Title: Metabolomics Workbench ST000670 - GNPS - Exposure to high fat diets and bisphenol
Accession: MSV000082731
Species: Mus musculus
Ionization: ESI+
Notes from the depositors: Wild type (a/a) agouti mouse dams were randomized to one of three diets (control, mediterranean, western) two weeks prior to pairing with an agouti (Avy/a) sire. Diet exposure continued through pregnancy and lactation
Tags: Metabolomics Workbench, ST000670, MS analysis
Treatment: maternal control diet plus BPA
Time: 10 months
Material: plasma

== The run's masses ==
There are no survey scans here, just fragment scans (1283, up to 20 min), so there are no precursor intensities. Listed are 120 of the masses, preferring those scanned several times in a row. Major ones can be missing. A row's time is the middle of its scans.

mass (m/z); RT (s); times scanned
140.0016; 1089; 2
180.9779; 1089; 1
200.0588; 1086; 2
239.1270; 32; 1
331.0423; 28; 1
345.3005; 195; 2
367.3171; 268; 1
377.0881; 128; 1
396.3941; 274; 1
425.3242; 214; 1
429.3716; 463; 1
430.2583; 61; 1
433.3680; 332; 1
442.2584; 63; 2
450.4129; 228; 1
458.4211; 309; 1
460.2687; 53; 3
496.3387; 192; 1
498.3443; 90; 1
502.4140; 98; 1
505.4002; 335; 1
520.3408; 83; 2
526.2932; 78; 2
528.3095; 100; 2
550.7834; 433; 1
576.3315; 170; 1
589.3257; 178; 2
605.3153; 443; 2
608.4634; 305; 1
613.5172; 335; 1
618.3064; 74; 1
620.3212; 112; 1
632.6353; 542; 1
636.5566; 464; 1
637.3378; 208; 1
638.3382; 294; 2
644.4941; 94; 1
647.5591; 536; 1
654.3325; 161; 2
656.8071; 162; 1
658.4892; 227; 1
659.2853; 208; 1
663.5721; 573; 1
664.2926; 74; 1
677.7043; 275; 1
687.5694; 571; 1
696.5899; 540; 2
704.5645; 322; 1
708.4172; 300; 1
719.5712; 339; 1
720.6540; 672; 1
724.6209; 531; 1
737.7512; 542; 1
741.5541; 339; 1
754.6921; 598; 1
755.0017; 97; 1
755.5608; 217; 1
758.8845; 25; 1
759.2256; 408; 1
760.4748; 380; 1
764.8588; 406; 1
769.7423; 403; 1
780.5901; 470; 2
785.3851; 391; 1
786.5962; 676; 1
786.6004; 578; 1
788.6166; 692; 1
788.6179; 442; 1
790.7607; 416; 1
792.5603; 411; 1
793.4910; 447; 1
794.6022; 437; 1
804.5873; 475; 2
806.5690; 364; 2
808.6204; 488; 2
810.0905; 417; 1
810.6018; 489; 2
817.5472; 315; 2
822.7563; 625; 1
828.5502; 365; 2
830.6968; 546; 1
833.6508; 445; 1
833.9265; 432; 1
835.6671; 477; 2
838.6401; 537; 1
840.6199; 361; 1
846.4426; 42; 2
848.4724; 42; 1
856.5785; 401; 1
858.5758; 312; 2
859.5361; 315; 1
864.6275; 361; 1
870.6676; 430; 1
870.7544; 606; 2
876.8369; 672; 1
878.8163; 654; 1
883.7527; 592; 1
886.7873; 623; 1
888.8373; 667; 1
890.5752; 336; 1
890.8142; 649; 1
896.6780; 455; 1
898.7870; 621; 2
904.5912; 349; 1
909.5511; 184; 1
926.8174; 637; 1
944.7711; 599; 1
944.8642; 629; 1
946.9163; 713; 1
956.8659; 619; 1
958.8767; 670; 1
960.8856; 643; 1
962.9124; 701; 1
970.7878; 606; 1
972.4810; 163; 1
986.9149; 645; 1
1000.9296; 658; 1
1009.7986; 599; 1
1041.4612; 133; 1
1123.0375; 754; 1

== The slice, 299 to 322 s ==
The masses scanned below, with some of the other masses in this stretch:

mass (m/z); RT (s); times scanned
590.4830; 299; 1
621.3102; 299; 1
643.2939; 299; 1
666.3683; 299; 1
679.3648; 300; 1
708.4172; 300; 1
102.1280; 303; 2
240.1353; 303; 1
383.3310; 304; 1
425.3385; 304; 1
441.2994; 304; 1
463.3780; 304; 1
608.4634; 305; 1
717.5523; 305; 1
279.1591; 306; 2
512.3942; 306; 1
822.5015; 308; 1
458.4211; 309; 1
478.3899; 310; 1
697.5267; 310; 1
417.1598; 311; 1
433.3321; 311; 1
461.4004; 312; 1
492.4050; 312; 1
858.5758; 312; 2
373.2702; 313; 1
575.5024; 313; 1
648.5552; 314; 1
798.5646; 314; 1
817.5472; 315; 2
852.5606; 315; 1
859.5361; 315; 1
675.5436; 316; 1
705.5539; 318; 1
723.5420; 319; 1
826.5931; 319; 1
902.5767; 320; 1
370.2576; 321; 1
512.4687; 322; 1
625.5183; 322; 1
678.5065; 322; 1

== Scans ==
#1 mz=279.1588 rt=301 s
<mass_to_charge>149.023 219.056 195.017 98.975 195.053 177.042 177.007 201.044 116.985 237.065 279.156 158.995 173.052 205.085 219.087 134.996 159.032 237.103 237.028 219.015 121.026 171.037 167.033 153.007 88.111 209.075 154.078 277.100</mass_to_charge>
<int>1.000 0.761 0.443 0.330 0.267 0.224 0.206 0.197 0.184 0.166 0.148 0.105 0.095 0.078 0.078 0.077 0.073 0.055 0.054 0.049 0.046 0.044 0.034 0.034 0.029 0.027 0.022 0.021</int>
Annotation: Ion C16H23O4+, likely [M+H]+ of C16H22O4; structure open.

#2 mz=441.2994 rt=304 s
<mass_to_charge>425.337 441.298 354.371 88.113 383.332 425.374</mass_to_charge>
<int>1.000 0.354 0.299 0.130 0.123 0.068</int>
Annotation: Ion formula probably C26H42NaO4+. Another ion of the same compound would help confirm this. Much of the strong signal is not assigned to this ion.

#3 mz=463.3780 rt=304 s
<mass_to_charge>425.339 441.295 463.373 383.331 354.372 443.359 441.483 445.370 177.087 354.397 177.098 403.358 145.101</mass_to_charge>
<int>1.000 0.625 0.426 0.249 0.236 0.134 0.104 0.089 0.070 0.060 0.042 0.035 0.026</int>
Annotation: The ion is C29H51O4+. A better scan would help confirm this.

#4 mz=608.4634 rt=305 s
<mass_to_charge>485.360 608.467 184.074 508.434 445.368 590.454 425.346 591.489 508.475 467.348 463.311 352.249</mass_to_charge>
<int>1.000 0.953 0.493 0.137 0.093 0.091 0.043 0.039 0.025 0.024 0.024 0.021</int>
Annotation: Likely the lipid PC O-24:0 (C32H66NO7P, [M+H]+).
Peaks: 184.074 C5H15NO4P+ | 445.368 C29H49O3+ | 485.360 C24H54O7P+ (loss of C8H13N) | 508.434 C31H58NO4+ | 590.454 C32H65NO6P+ (loss of H2O) | 608.467 C32H67NO7P+ (precursor)

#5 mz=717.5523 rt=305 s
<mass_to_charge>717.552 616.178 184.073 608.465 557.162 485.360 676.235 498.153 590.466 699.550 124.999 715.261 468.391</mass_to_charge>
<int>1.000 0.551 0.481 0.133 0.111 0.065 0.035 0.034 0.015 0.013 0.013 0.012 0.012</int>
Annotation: Ion formula probably C39H78N2O7P+. A better scan would help confirm this.
Peaks: 184.073 C5H15NO4P+ | 608.465 C32H67NO7P+ (loss of C7H11N) | 717.552 C39H78N2O7P+ (precursor)

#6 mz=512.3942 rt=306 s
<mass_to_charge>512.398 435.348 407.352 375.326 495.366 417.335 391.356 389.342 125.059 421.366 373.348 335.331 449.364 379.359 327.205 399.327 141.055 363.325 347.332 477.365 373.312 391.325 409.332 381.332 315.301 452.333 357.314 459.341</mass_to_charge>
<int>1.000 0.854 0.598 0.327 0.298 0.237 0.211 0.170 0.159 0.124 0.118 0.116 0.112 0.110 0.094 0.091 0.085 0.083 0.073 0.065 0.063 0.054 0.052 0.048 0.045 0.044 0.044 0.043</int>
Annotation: Ion C29H54NO6+, likely [M+NH4]+ of C29H50O6; structure open.
Peaks: 125.059 C7H9O2+ | 141.055 C7H9O3+ | 327.205 C17H29NO5+• | 335.331 C23H43O+ (loss of C6H11NO5) | 347.332 C24H43O+ (loss of C5H11NO5) | 363.325 C24H43O2+ (loss of C5H11NO4) | 373.348 C26H45O+ (loss of C3H9NO5) | 375.326 C25H43O2+ (loss of C4H11NO4) | 379.359 C25H47O2+ (loss of C4H7NO4) | 389.342 C26H45O2+ (loss of C3H9NO4) | 391.356 C26H47O2+ (loss of C3H7NO4) | 399.327 C27H43O2+ | 407.352 C26H47O3+ (loss of C3H7NO3) | 409.332 C25H45O4+ (loss of C4H9NO2) | 417.335 C27H45O3+ | 421.366 C27H49O3+ (loss of C2H5NO3) | 435.348 C27H47O4+ (loss of C2H7NO2) | 449.364 C28H49O4+ (loss of CH5NO2) | 495.366 C29H51O6+ (loss of NH3) | 512.398 C29H54NO6+ (precursor)

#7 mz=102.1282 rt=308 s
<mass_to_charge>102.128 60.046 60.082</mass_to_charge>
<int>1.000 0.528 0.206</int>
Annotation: Ion formula probably C6H16N+.

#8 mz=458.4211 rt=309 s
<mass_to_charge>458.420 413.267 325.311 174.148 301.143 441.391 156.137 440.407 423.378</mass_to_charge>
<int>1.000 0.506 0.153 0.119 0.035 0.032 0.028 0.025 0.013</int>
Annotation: Ion formula probably C27H56NO4+.

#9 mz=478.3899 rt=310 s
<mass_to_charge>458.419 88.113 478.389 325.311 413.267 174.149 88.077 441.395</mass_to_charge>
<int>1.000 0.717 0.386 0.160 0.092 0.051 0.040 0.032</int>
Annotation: Ion formula probably C29H52NO4+. A better scan would help confirm this.

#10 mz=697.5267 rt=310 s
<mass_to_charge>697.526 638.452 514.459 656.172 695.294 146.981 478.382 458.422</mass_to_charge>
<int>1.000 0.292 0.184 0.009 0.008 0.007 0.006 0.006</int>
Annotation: Lipid SM 32:1;O2 (C37H75N2O6P, [M+Na]+); chains and positions are not fixed.
Peaks: 514.459 C32H61NNaO2+ (loss of C5H14NO4P) | 638.452 C34H66NNaO6P+ (loss of C3H9N) | 697.526 C37H75N2NaO6P+ (precursor)

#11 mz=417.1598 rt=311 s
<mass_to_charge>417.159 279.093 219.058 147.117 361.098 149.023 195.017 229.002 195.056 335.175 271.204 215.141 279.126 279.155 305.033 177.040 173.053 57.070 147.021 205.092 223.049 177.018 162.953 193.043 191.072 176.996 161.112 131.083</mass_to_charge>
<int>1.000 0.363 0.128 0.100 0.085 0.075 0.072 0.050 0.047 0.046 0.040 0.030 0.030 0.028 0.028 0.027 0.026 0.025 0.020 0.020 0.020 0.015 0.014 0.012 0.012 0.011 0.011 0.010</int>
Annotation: Losses from the precursor: C4H8 to 361.098. By mass alone: 147.117 C11H15+, 57.070 C4H9+. No confident formula. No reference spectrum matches.

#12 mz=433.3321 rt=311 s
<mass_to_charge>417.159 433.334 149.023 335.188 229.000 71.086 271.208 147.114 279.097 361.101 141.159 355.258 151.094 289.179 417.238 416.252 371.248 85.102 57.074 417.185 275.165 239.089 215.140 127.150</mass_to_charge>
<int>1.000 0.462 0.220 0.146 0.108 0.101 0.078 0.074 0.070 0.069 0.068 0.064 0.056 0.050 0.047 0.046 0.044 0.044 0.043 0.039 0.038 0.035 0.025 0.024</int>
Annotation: The ion is C27H45O4+. A better scan would help confirm this. Much of the strong signal is not assigned to this ion.

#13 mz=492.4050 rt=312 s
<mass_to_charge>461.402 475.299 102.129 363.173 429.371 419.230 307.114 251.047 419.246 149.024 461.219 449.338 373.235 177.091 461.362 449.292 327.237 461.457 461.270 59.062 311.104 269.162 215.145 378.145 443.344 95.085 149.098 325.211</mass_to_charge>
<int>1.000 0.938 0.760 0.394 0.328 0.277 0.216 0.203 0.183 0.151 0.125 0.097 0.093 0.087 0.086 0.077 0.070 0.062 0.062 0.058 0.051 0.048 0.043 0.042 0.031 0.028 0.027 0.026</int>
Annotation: Ion formula probably C30H54NO4+.

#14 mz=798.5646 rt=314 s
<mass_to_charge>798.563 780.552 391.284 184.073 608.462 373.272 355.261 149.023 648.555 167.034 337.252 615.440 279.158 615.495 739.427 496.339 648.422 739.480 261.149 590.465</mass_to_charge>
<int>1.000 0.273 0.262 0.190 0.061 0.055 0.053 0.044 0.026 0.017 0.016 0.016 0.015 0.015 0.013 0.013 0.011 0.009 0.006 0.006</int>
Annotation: Ion C44H81NO9P+, likely [M+H]+ of C44H80NO9P; structure open. Class: Glycerophospholipids.
Peaks: 149.023 C8H5O3+ | 167.034 C8H7O4+ | 184.073 C5H15NO4P+ | 279.158 C16H23O4+ | 355.261 C17H40O5P+ | 373.272 C24H37O3+ | 391.284 C24H39O4+ | 496.339 C24H51NO7P+ | 615.440 C34H64O7P+ (loss of C10H17NO2) | 780.552 C44H79NO8P+ (loss of H2O) | 798.563 C44H81NO9P+ (precursor)

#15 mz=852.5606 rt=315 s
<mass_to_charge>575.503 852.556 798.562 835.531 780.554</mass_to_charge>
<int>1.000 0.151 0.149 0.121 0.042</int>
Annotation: Level 3: PI 34:2 | C43H79O13P | [M+NH4]+.
Peaks: 575.503 C37H67O4+ | 835.531 C43H80O13P+ (loss of NH3) | 852.556 C43H83NO13P+ (precursor)

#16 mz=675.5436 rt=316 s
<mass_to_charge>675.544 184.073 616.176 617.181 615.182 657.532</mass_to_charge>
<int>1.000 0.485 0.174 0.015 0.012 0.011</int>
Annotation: Fragments are those of a sphingomyelin. Mass fits SM 32:1;O2, C37H75N2O6P, as [M+H]+.
Peaks: 184.073 C5H15NO4P+ | 675.544 C37H76N2O6P+ (precursor)

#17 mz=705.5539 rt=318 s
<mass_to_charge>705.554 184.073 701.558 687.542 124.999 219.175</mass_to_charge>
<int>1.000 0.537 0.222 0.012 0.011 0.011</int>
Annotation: Ion C38H78N2O7P+, likely [M+H]+ of C38H77N2O7P; structure open.
Peaks: 184.073 C5H15NO4P+ | 705.554 C38H78N2O7P+ (precursor)

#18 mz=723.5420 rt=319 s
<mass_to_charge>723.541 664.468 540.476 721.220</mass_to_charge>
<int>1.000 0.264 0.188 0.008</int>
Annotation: A weak lead: SM 34:2;O2, C39H77N2O6P, [M+Na]+.
Peaks: 664.468 C36H68NNaO6P+ (loss of C3H9N) | 723.541 C39H77N2NaO6P+ (precursor)

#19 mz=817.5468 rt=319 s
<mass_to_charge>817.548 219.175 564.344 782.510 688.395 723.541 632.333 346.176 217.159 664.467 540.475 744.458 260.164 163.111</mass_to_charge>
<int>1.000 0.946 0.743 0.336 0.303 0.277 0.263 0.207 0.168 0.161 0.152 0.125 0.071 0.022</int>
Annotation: Ion C48H73N4O7+, likely [M+NH4]+ of C48H69N3O7; structure open. Class: Benzene and substituted derivatives.
Ranked candidates for C48H69N3O7 [M+NH4]+: CC(C)(C)c1cc(Cn2c(=O)n(Cc3cc(C(C)(C)C)c(O)c(C(C)(C)C)c3)c(=O)n(C(O)c3cc(C(C)(C)C)c(O)c(C(C)(C)C)c3)c2=O)cc(C(C)(C)C)c1O (in silico), p=12% | CC(C)(C)c1cc(Cn2c(=O)n(Cc3cc(C(C)(C)C)c(O)c(C(C)(C)C)c3)c(=O)n(Cc3cc(C(C)(C)C)c(O)c(C(C)(C)CO)c3)c2=O)cc(C(C)(C)C)c1O (in silico), p=4% | something else, p=84%
Peaks: 217.159 C15H21O+ | 219.175 C15H23O+ | 260.164 C16H22NO2+ | 346.176 C18H24N3O4+ | 540.475 C31H62N3O4+ | 564.344 C33H46N3O5+ | 632.333 C36H46N3O7+ (loss of C12H27N) | 664.467 C40H62N3O5+ (loss of C8H11NO2) | 688.395 C40H54N3O7+ (loss of C8H19N) | 744.458 C44H62N3O7+ (loss of C4H11N) | 782.510 C48H68N3O6+ (loss of H2O + NH3) | 817.548 C48H73N4O7+ (precursor)

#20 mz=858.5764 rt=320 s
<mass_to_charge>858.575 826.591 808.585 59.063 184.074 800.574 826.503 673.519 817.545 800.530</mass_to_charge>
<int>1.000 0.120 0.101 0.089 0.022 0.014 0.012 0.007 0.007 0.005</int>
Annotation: Ion formula probably C50H76N5O7+. Another ion of the same compound would help confirm this.

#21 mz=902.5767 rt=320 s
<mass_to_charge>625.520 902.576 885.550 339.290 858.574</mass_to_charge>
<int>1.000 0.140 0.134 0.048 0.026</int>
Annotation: Ion C47H85NO13P+, likely [M+NH4]+ of C47H81O13P; structure open. Class: Glycerophospholipids.
Peaks: 339.290 C21H39O3+ | 885.550 C47H82O13P+ (loss of NH3) | 902.576 C47H85NO13P+ (precursor)

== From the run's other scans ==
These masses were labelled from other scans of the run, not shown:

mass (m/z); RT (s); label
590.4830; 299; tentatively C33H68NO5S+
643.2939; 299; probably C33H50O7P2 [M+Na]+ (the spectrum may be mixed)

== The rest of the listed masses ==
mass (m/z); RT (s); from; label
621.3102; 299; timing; probably [M+H]+ of the molecule that gives 643.2939 (C33H50O7P2)
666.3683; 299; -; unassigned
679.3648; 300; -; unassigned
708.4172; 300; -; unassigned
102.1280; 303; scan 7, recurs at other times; tentatively C6H16N+ (perhaps background, or a peak's tail)
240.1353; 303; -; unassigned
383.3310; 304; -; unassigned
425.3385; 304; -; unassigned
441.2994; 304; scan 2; tentatively C26H42NaO4+ (the spectrum may be mixed)
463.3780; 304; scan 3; probably C29H51O4+
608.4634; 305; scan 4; likely PC O-24:0, C32H66NO7P [M+H]+
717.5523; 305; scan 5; tentatively C39H78N2O7P+
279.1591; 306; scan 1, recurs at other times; probably C16H22O4 [M+H]+ (perhaps background, or a peak's tail)
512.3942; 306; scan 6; probably C29H50O6 [M+NH4]+
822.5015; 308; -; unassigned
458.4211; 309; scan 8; tentatively C27H56NO4+
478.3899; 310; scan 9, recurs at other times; tentatively C29H52NO4+ (perhaps background, or a peak's tail)
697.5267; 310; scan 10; SM 32:1;O2, C37H75N2O6P [M+Na]+
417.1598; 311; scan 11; unassigned
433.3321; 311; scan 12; probably C27H45O4+ (the spectrum may be mixed)
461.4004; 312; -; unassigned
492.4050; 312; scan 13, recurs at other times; tentatively C30H54NO4+ (perhaps background, or a peak's tail)
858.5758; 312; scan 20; tentatively C50H76N5O7+
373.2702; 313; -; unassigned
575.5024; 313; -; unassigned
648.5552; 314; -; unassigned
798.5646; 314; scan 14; probably C44H80NO9P [M+H]+
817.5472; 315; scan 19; probably C48H69N3O7 [M+NH4]+
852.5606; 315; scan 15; PI 34:2, C43H79O13P [M+NH4]+
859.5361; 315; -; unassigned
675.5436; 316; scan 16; SM 32:1;O2, C37H75N2O6P [M+H]+
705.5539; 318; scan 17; probably C38H77N2O7P [M+H]+
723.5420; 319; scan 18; tentatively SM 34:2;O2, C39H77N2O6P [M+Na]+
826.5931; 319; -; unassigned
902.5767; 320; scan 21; probably C47H81O13P [M+NH4]+
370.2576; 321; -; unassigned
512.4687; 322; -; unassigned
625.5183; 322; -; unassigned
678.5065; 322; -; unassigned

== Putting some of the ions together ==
- At 299 s, 2 masses probably come from one molecule, C33H50O7P2: 643.2939 [M+Na]+ and 621.3102 [M+H]+.